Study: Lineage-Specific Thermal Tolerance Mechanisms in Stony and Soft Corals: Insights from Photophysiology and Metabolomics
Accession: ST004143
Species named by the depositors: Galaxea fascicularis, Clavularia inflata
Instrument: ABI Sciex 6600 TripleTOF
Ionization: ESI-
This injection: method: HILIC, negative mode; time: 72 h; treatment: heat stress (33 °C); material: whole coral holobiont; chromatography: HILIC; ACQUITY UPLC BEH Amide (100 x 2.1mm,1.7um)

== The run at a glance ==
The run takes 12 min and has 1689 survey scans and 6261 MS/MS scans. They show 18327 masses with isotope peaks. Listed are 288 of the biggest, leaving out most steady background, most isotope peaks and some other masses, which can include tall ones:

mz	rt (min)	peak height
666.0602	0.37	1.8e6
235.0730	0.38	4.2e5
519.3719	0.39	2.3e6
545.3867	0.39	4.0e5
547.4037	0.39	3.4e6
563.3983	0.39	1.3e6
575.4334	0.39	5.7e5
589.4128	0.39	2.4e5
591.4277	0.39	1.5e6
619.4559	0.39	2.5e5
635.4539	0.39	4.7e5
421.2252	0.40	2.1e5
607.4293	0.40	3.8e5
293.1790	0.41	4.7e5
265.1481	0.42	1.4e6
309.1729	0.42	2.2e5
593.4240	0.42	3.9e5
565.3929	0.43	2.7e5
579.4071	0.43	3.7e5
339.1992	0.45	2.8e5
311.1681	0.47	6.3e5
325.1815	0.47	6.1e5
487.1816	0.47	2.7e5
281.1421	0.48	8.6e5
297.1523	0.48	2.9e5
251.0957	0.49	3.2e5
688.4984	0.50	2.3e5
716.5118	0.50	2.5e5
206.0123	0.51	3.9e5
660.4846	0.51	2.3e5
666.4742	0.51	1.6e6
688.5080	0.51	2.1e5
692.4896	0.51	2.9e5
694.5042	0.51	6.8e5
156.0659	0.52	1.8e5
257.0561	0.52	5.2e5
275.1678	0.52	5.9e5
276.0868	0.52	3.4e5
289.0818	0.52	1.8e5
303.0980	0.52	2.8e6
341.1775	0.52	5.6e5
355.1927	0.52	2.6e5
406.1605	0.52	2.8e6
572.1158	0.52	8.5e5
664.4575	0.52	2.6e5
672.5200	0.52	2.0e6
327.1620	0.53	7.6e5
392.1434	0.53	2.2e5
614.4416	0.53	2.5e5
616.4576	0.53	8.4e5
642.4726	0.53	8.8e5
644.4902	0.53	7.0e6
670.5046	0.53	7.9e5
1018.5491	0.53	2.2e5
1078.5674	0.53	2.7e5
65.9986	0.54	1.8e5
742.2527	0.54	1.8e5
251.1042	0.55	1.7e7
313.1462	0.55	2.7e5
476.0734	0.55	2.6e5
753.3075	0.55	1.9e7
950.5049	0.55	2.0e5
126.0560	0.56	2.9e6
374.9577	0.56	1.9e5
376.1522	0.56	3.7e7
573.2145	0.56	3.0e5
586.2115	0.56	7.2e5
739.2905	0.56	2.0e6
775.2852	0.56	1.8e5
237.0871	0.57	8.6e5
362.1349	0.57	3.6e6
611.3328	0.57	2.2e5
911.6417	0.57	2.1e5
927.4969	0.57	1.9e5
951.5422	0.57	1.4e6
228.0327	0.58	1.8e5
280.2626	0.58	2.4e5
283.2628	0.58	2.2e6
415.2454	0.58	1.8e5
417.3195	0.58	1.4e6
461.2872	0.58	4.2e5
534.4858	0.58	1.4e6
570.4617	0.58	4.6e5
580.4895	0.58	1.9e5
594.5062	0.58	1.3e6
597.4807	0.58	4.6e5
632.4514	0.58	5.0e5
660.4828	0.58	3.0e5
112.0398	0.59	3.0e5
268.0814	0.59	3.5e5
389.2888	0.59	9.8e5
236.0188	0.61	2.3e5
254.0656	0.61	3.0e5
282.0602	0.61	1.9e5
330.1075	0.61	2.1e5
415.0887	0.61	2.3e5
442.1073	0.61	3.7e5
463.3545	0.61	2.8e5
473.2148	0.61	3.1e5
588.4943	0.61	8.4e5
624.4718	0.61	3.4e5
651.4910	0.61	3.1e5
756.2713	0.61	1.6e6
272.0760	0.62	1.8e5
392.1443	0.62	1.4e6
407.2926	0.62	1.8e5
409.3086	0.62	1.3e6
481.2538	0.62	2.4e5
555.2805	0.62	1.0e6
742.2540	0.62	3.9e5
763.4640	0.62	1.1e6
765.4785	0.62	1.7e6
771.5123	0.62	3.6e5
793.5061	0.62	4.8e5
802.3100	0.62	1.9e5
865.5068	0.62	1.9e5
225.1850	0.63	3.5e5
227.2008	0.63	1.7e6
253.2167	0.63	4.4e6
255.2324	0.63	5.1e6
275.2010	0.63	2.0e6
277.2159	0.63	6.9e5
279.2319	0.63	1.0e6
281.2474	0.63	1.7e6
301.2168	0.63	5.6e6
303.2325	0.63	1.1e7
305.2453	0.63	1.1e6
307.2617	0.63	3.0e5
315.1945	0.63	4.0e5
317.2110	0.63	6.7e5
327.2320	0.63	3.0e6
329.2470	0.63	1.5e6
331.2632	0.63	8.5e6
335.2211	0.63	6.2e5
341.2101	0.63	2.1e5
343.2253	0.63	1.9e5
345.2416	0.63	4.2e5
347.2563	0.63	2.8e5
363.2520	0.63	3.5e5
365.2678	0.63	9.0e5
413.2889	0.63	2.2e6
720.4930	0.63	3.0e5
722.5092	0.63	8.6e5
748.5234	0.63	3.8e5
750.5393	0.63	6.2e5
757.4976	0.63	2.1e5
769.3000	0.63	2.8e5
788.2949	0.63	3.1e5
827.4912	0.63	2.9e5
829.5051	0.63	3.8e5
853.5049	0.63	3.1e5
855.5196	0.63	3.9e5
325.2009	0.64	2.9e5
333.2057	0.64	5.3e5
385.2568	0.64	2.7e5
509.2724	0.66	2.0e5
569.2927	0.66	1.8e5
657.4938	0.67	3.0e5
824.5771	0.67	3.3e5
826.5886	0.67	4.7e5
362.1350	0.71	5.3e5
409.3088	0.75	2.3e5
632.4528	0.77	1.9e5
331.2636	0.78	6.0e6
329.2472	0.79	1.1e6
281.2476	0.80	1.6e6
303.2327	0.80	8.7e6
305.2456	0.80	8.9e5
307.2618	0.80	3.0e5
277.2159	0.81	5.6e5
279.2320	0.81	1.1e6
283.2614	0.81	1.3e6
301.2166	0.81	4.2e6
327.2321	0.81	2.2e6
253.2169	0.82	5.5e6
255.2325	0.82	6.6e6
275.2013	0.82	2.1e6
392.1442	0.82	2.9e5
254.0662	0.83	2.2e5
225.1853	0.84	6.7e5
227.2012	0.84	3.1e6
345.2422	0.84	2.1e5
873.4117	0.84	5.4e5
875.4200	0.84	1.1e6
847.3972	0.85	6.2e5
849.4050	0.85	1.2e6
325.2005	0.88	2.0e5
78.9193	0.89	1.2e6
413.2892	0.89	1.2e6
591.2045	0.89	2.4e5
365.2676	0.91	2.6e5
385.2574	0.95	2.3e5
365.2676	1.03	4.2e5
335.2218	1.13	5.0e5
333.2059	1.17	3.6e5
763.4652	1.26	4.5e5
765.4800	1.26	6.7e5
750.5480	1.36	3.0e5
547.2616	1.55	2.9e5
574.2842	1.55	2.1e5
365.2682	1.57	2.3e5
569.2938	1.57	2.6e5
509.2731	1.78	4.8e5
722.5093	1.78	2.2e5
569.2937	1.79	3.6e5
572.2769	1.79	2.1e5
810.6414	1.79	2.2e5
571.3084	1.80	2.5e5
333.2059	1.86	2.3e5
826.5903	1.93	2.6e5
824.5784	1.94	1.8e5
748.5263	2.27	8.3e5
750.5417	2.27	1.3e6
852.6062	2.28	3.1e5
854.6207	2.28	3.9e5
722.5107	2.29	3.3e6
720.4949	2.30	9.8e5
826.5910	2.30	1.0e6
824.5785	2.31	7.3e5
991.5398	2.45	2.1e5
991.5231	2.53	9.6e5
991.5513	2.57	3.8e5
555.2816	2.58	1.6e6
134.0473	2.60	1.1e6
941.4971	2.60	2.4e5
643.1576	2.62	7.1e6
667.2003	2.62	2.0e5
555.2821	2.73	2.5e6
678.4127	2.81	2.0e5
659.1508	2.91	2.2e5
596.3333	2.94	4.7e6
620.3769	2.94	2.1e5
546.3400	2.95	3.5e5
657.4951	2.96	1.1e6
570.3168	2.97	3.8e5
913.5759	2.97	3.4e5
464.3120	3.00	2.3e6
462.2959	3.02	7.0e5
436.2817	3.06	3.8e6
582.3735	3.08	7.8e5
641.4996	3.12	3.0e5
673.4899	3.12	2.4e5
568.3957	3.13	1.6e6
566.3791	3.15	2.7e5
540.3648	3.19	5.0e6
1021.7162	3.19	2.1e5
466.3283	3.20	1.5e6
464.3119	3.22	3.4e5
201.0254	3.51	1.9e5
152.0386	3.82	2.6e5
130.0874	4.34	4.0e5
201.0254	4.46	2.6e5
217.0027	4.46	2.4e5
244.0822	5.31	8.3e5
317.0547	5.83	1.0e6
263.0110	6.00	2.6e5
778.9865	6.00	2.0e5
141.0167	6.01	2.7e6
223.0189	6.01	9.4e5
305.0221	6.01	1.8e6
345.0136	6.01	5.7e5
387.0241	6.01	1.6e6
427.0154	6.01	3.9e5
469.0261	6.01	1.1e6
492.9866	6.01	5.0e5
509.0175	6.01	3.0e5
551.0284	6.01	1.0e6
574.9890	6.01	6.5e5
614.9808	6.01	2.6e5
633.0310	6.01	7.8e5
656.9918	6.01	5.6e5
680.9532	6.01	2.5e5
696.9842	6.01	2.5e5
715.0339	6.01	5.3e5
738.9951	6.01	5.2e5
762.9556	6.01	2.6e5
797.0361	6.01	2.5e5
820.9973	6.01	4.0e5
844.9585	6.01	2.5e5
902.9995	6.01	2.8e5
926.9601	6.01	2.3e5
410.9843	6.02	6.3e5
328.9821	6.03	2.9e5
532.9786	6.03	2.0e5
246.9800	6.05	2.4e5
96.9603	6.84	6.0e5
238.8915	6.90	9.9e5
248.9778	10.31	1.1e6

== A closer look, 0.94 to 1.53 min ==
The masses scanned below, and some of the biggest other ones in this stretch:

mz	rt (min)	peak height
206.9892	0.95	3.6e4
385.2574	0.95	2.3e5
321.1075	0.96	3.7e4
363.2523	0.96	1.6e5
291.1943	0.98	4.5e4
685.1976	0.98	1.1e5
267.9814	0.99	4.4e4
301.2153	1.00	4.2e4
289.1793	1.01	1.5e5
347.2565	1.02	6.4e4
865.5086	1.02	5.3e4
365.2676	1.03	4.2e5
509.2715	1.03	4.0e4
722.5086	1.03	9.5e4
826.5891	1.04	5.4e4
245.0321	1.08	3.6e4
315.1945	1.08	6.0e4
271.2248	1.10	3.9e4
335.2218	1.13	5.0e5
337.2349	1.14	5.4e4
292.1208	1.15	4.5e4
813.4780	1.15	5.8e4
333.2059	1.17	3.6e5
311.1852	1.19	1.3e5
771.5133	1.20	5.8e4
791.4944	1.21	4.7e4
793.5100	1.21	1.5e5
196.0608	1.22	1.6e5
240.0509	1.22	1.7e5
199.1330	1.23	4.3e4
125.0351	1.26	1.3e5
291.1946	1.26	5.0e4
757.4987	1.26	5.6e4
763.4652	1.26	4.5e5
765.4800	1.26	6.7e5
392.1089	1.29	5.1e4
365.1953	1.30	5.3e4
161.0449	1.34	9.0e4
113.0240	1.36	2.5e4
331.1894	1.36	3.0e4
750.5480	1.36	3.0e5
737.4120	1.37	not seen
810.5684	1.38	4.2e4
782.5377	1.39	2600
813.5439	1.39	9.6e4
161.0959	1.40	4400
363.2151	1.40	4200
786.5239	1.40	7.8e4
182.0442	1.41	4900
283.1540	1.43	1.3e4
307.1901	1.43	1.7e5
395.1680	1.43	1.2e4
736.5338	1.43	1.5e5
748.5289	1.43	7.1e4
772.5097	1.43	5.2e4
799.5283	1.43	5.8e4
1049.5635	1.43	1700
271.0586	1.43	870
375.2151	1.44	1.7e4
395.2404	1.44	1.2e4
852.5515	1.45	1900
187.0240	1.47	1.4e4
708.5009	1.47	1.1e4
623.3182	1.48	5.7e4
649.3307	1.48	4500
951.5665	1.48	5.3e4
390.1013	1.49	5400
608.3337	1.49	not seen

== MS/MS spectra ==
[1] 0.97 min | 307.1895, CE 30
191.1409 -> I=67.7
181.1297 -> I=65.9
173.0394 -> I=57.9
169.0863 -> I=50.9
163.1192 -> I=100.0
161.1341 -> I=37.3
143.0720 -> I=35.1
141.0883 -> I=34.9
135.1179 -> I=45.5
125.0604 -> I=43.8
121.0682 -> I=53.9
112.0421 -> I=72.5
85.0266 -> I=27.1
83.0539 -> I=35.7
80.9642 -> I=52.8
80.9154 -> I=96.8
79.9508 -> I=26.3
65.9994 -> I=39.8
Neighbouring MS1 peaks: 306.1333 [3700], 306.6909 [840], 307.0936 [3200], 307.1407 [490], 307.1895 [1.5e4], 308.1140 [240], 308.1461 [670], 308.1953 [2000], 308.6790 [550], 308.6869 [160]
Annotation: Tentative composition C18H27O4-. A better scan would help confirm this. Much of the strong signal is not assigned to this ion.

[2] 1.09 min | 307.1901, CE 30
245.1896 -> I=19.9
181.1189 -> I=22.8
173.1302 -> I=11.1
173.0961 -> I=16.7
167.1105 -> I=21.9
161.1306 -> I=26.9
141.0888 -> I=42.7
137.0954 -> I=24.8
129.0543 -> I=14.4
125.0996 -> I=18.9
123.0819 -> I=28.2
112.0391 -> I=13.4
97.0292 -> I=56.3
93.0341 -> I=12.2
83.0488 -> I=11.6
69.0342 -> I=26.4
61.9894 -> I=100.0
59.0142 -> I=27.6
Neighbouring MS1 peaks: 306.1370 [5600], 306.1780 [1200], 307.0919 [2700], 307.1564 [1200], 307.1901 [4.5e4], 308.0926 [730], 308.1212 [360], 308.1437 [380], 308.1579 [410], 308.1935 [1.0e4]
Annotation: Tentative composition C18H27O4-.

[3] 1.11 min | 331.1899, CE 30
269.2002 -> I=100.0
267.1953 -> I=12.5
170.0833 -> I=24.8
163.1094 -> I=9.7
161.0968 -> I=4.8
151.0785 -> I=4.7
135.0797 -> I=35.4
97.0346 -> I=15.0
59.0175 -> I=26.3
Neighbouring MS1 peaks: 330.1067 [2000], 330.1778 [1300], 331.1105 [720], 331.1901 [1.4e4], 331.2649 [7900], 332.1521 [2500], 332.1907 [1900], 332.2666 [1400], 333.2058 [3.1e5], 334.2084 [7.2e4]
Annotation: Tentative composition C20H27O4-. A better scan would help confirm this. Much of the strong signal is not assigned to this ion.

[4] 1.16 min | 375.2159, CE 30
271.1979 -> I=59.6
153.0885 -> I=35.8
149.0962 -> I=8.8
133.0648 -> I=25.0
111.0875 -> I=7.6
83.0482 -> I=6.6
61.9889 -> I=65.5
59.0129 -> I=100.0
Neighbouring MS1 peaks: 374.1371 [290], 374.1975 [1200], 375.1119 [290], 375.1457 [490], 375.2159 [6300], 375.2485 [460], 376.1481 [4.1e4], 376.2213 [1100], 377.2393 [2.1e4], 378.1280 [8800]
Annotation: Tentative composition C22H31O5-. A better scan would help confirm this. Much of the strong signal is not assigned to this ion.

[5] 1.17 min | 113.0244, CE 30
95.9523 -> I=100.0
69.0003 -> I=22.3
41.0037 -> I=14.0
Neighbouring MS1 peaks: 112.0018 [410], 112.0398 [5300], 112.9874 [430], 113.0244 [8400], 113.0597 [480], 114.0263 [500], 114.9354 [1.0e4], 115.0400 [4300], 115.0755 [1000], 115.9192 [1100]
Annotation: The ion is C5H5O3-. A better scan would help confirm this. Much of the strong signal is not assigned to this ion.

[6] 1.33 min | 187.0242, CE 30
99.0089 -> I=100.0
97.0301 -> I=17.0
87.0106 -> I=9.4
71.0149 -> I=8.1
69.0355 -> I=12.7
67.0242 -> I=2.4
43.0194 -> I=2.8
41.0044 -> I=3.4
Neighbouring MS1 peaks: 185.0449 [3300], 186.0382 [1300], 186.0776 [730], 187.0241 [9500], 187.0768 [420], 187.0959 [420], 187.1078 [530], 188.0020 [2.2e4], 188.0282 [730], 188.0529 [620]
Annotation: The ion is C7H7O6-.
Peak assignments: 97.0301 C5H5O2- (C2H2O4 lost); 99.0089 C4H3O3- (C3H4O3 lost)

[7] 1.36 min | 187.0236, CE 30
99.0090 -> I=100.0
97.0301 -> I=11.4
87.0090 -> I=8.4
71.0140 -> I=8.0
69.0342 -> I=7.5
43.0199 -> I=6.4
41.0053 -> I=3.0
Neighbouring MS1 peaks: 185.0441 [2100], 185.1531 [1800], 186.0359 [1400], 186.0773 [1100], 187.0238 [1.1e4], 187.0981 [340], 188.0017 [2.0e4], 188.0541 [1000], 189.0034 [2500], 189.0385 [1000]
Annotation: The ion is C7H7O6-.
Peak assignments: 69.0342 C4H5O- (C3H2O5 lost); 71.0140 C3H3O2- (C4H4O4 lost); 87.0090 C3H3O3- (C4H4O3 lost); 97.0301 C5H5O2- (C2H2O4 lost); 99.0090 C4H3O3- (C3H4O3 lost)

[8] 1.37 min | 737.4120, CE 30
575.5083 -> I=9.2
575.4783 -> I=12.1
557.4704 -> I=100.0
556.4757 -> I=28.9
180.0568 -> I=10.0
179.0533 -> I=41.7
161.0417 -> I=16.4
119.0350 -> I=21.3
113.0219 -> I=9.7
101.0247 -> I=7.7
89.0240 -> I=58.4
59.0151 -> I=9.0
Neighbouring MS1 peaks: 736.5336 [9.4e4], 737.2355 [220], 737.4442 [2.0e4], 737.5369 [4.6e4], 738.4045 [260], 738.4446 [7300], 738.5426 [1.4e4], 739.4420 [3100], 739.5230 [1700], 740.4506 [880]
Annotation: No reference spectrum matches. Formula: undetermined. Low-mass fragments fit 101.0247 C4H5O3-, 89.0240 C3H5O3-. Often a marker: 89.0240 (lactate); isomers are possible.

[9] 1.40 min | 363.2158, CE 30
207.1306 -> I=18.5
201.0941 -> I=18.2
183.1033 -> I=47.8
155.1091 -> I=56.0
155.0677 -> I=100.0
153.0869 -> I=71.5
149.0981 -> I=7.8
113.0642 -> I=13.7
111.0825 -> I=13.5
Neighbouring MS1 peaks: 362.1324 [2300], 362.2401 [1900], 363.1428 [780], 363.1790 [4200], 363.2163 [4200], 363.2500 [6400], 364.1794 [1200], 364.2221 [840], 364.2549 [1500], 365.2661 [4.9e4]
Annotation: Tentative composition C21H31O5-. A better scan would help confirm this. Much of the strong signal is not assigned to this ion. The spectrum may be mixed.

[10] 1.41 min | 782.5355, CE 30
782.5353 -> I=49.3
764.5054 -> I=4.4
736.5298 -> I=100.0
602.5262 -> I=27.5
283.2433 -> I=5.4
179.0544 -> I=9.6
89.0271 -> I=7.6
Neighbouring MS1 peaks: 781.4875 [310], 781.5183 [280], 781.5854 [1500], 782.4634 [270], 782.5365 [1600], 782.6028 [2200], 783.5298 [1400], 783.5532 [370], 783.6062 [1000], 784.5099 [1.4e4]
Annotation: Tentative composition C43H76NO11-. This ion alone may not settle the call. The spectrum may be mixed.

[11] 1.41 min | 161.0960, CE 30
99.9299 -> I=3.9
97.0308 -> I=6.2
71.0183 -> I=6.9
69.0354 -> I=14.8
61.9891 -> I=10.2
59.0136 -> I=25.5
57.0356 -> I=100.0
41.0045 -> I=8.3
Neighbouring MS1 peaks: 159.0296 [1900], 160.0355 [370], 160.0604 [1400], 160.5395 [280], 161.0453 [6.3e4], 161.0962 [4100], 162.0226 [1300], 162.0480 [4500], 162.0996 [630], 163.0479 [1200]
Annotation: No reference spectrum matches. Formula: undetermined. Low-mass fragments fit 69.0354 C4H5O-. The spectrum may be mixed.

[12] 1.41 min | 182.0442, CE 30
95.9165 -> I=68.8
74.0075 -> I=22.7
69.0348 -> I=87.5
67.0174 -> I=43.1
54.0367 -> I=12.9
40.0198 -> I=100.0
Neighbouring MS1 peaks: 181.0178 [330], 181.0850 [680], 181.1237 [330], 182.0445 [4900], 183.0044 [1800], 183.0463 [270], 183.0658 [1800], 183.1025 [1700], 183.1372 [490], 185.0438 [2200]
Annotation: Tentative composition C8H8NO4-. This ion alone may not settle the call.
Peak assignments: 40.0198 C2H2N- (C6H6O4 lost); 69.0348 C4H5O- (C4H3NO3 lost)

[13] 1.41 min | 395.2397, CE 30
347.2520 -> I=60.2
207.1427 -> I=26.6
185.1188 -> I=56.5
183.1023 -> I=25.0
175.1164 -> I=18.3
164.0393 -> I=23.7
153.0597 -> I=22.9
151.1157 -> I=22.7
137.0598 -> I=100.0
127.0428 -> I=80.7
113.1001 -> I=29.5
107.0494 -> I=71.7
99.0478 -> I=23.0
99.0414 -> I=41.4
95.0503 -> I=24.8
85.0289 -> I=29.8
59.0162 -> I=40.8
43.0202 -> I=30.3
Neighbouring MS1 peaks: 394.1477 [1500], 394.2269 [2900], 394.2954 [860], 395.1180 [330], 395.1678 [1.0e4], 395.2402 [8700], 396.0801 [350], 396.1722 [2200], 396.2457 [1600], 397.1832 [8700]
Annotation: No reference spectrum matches. Formula: undetermined. Low-mass fragments fit 95.0503 C6H7O-, 85.0289 C4H5O2-. The spectrum may be mixed.

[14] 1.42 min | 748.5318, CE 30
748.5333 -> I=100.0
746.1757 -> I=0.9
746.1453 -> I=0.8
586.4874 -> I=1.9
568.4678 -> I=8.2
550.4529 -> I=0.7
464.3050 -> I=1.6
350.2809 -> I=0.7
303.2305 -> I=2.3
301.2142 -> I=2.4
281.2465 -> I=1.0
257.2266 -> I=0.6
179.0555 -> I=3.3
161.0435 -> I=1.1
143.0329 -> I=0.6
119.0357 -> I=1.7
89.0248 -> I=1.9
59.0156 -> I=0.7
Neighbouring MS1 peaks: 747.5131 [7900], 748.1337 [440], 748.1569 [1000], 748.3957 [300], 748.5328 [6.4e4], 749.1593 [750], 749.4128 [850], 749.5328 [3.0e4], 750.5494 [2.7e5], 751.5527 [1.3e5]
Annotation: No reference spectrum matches. Formula: undetermined. Precursor loses C6H12O6 to 568.4678. Low-mass fragments fit 89.0248 C3H5O3-. Often a marker: 89.0248 (lactate); isomers are possible.

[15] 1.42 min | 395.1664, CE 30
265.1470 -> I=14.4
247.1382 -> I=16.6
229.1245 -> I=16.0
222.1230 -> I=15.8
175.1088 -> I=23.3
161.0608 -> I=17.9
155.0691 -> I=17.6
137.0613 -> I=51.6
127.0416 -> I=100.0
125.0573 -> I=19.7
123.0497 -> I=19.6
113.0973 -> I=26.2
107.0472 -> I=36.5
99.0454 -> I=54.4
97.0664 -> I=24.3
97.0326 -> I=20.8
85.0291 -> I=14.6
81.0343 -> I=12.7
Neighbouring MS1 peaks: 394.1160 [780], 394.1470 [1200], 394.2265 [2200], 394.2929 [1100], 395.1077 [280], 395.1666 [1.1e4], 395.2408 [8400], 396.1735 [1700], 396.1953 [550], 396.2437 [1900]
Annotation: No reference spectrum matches. Formula: undetermined. Low-mass fragments fit 137.0613 C8H9O2-, 113.0973 C7H13O-, 99.0454 C5H7O2-, 97.0664 C6H9O-, 85.0291 C4H5O2-.

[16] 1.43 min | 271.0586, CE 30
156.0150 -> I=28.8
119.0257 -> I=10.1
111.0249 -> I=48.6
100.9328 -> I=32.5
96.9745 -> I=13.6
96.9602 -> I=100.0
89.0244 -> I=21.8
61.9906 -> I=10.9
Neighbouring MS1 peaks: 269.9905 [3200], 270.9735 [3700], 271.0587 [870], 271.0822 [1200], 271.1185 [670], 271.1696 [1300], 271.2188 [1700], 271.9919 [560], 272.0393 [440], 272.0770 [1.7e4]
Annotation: Likely inorganic or metal-containing ion. A better scan would help confirm this. The spectrum may be mixed.

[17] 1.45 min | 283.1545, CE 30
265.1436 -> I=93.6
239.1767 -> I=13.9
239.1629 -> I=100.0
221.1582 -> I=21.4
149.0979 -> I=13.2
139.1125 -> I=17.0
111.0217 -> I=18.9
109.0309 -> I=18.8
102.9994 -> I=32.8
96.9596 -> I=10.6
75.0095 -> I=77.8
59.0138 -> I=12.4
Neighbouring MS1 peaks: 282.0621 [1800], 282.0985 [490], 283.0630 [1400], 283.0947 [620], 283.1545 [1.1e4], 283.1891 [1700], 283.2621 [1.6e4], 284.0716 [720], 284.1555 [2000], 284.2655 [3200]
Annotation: Tentative composition C15H23O5-. A better scan would help confirm this. The spectrum may be mixed.

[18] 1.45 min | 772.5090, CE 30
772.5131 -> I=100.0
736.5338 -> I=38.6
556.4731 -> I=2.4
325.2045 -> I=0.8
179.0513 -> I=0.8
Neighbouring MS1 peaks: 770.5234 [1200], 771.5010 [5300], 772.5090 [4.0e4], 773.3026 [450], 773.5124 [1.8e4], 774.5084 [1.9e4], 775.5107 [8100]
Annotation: Appears at about the same time as scan 10, and the two masses fit one molecule, C42H75NO9, as [M+HCOO]- there and [M+Cl]- here. Probably HexCer 36:4;O3, C42H75NO9, as [M+Cl]-. This ion alone may not settle the call.
Peak assignments: 556.4731 C36H62NO3-; 736.5338 C42H74NO9- (HCl lost); 772.5131 C42H75ClNO9- (precursor)

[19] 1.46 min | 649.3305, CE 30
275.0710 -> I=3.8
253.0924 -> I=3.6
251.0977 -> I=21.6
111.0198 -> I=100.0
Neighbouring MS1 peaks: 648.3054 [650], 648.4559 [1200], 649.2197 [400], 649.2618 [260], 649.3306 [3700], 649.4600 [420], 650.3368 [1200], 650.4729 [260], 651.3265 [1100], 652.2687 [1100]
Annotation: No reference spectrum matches. Candidate ion formulas, none certain: C27H50N6O10P-, score 0.11. Low-mass fragments fit 111.0198 C4H3N2O2-.

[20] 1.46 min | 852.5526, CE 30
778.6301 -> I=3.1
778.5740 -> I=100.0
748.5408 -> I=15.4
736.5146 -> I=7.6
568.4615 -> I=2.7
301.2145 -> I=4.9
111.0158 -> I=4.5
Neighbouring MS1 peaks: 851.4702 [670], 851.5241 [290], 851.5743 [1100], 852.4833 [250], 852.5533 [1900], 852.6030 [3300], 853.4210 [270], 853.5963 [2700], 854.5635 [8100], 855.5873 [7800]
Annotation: Tentative composition C50H79NO8P-. The spectrum may be mixed.

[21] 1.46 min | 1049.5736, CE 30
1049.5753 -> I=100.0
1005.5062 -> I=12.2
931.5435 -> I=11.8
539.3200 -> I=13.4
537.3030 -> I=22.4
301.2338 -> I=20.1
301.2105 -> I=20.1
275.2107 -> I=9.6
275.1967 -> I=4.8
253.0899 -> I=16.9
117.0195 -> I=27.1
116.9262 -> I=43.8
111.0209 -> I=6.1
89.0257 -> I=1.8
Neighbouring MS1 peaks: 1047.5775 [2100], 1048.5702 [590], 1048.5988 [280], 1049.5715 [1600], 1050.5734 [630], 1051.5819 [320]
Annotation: Tentative composition C50H90F3O15P2-. This ion alone may not settle the call.
Peak assignments: 111.0209 C2H8O3P-; 117.0195 C4H5O4-; 1005.5062 C47H82F3O15P2- (C3H8 lost); 1049.5753 C50H90F3O15P2- (precursor)

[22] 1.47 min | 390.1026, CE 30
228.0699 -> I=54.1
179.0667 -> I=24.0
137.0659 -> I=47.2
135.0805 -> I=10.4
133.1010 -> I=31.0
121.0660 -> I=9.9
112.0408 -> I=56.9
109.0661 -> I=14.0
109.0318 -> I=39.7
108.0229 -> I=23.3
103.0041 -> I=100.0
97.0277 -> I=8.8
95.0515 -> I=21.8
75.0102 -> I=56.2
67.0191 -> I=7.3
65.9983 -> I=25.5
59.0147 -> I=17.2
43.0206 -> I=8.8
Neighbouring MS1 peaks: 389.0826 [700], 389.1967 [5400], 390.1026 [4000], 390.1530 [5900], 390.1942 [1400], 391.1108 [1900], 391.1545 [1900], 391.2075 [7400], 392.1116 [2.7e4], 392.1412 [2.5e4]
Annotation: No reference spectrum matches. Formula: undetermined. Low-mass fragments fit 121.0660 C8H9O-, 112.0408 C5H6NO2-, 109.0661 C7H9O-, 103.0041 C3H3O4-, 67.0191 C4H3O-, 59.0147 C2H3O2-. The spectrum may be mixed.

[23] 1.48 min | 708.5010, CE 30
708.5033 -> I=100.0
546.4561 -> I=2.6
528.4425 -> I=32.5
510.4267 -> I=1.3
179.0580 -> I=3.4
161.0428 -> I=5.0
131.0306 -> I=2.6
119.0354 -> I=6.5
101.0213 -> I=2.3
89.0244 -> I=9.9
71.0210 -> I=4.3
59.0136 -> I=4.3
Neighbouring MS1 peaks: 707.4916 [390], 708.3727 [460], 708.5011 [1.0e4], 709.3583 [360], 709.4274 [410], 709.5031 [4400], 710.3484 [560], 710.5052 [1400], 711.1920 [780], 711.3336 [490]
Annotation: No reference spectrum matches. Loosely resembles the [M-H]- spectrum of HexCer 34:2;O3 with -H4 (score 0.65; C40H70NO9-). Formula: undetermined. Low-mass fragments fit 89.0244 C3H5O3-, 59.0136 C2H3O2-. Often a marker: 89.0244 (lactate); isomers are possible.

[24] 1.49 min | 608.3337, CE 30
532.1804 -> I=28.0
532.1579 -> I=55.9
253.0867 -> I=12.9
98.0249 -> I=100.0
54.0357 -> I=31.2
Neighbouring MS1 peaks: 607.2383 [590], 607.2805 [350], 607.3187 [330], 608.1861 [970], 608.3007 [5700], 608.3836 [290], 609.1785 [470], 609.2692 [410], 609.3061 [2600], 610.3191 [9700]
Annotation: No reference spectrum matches. Formula: undetermined. Low-mass fragments fit 98.0249 C4H4NO2-, 54.0357 C3H4N-.

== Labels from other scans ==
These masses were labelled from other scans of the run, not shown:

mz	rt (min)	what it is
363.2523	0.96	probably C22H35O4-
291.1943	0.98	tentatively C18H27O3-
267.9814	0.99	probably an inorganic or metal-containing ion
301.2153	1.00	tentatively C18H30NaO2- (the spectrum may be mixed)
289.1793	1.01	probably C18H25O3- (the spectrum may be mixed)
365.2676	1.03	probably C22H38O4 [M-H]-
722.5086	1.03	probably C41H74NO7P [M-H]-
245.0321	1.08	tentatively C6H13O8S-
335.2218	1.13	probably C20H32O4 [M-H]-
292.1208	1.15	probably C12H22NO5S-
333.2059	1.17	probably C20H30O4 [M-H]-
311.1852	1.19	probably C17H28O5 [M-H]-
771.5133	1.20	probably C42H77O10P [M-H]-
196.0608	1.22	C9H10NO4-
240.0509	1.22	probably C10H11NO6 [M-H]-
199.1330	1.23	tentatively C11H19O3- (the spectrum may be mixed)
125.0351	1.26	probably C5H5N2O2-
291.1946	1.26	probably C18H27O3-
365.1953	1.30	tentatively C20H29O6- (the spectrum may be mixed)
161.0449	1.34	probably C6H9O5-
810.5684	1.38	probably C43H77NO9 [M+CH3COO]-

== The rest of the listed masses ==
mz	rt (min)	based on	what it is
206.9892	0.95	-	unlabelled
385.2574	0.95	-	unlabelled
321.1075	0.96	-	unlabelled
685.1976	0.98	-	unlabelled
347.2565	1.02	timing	probably [M-H-H2O]- of the molecule that gives 365.2676 (C22H38O4)
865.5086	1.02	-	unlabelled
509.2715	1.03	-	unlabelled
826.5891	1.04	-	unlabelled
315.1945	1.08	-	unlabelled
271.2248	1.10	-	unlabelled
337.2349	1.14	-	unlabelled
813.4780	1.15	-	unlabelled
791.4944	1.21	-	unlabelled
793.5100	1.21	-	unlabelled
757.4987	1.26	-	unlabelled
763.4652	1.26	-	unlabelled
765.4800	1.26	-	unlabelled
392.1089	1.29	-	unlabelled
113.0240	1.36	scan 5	probably C5H5O3- (the spectrum may be mixed)
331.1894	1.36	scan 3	tentatively C20H27O4- (the spectrum may be mixed)
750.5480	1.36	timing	probably [M-H]- of the molecule that gives 810.5684 (C43H77NO9)
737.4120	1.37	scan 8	unlabelled
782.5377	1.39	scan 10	tentatively C43H76NO11- (the spectrum may be mixed)
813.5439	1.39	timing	probably [M+NO3]- of the molecule that gives 810.5684 (C43H77NO9)
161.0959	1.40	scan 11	unlabelled
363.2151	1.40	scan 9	tentatively C21H31O5- (the spectrum may be mixed)
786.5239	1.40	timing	probably [M+Cl]- of the molecule that gives 810.5684 (C43H77NO9)
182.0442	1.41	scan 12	tentatively C8H8NO4-
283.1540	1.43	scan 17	tentatively C15H23O5- (the spectrum may be mixed)
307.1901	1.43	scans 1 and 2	tentatively C18H27O4- (the spectrum may be mixed)
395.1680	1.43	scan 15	unlabelled
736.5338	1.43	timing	probably [M-H]- of the molecule that gives 772.5097 (likely HexCer 36:4;O3)
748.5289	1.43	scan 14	unlabelled
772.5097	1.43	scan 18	likely HexCer 36:4;O3, C42H75NO9 [M+Cl]-
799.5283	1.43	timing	probably [M+NO3]- of the molecule that gives 772.5097 (likely HexCer 36:4;O3)
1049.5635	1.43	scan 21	tentatively C50H90F3O15P2-
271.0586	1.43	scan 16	probably an inorganic or metal-containing ion
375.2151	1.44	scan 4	tentatively C22H31O5- (the spectrum may be mixed)
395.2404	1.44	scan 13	unlabelled
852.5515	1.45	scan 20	tentatively C50H79NO8P- (the spectrum may be mixed)
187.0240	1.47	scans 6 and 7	C7H7O6-
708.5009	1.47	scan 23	unlabelled
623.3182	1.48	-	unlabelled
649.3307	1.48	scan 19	unlabelled
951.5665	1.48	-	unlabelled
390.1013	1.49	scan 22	unlabelled
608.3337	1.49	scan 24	unlabelled

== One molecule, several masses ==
- At 1.03 min, 2 masses probably come from one molecule, C22H38O4: 365.2676 [M-H]- and 347.2565 [M-H-H2O]-.
- At 1.38 min, 4 masses probably come from one molecule, C43H77NO9: 810.5684 [M+CH3COO]-, 750.5480 [M-H]-, 786.5239 [M+Cl]- and 813.5439 [M+NO3]-.
- At 1.43 min, 3 masses probably come from one molecule, likely HexCer 36:4;O3 (C42H75NO9): 772.5097 [M+Cl]-, 736.5338 [M-H]- and 799.5283 [M+NO3]-.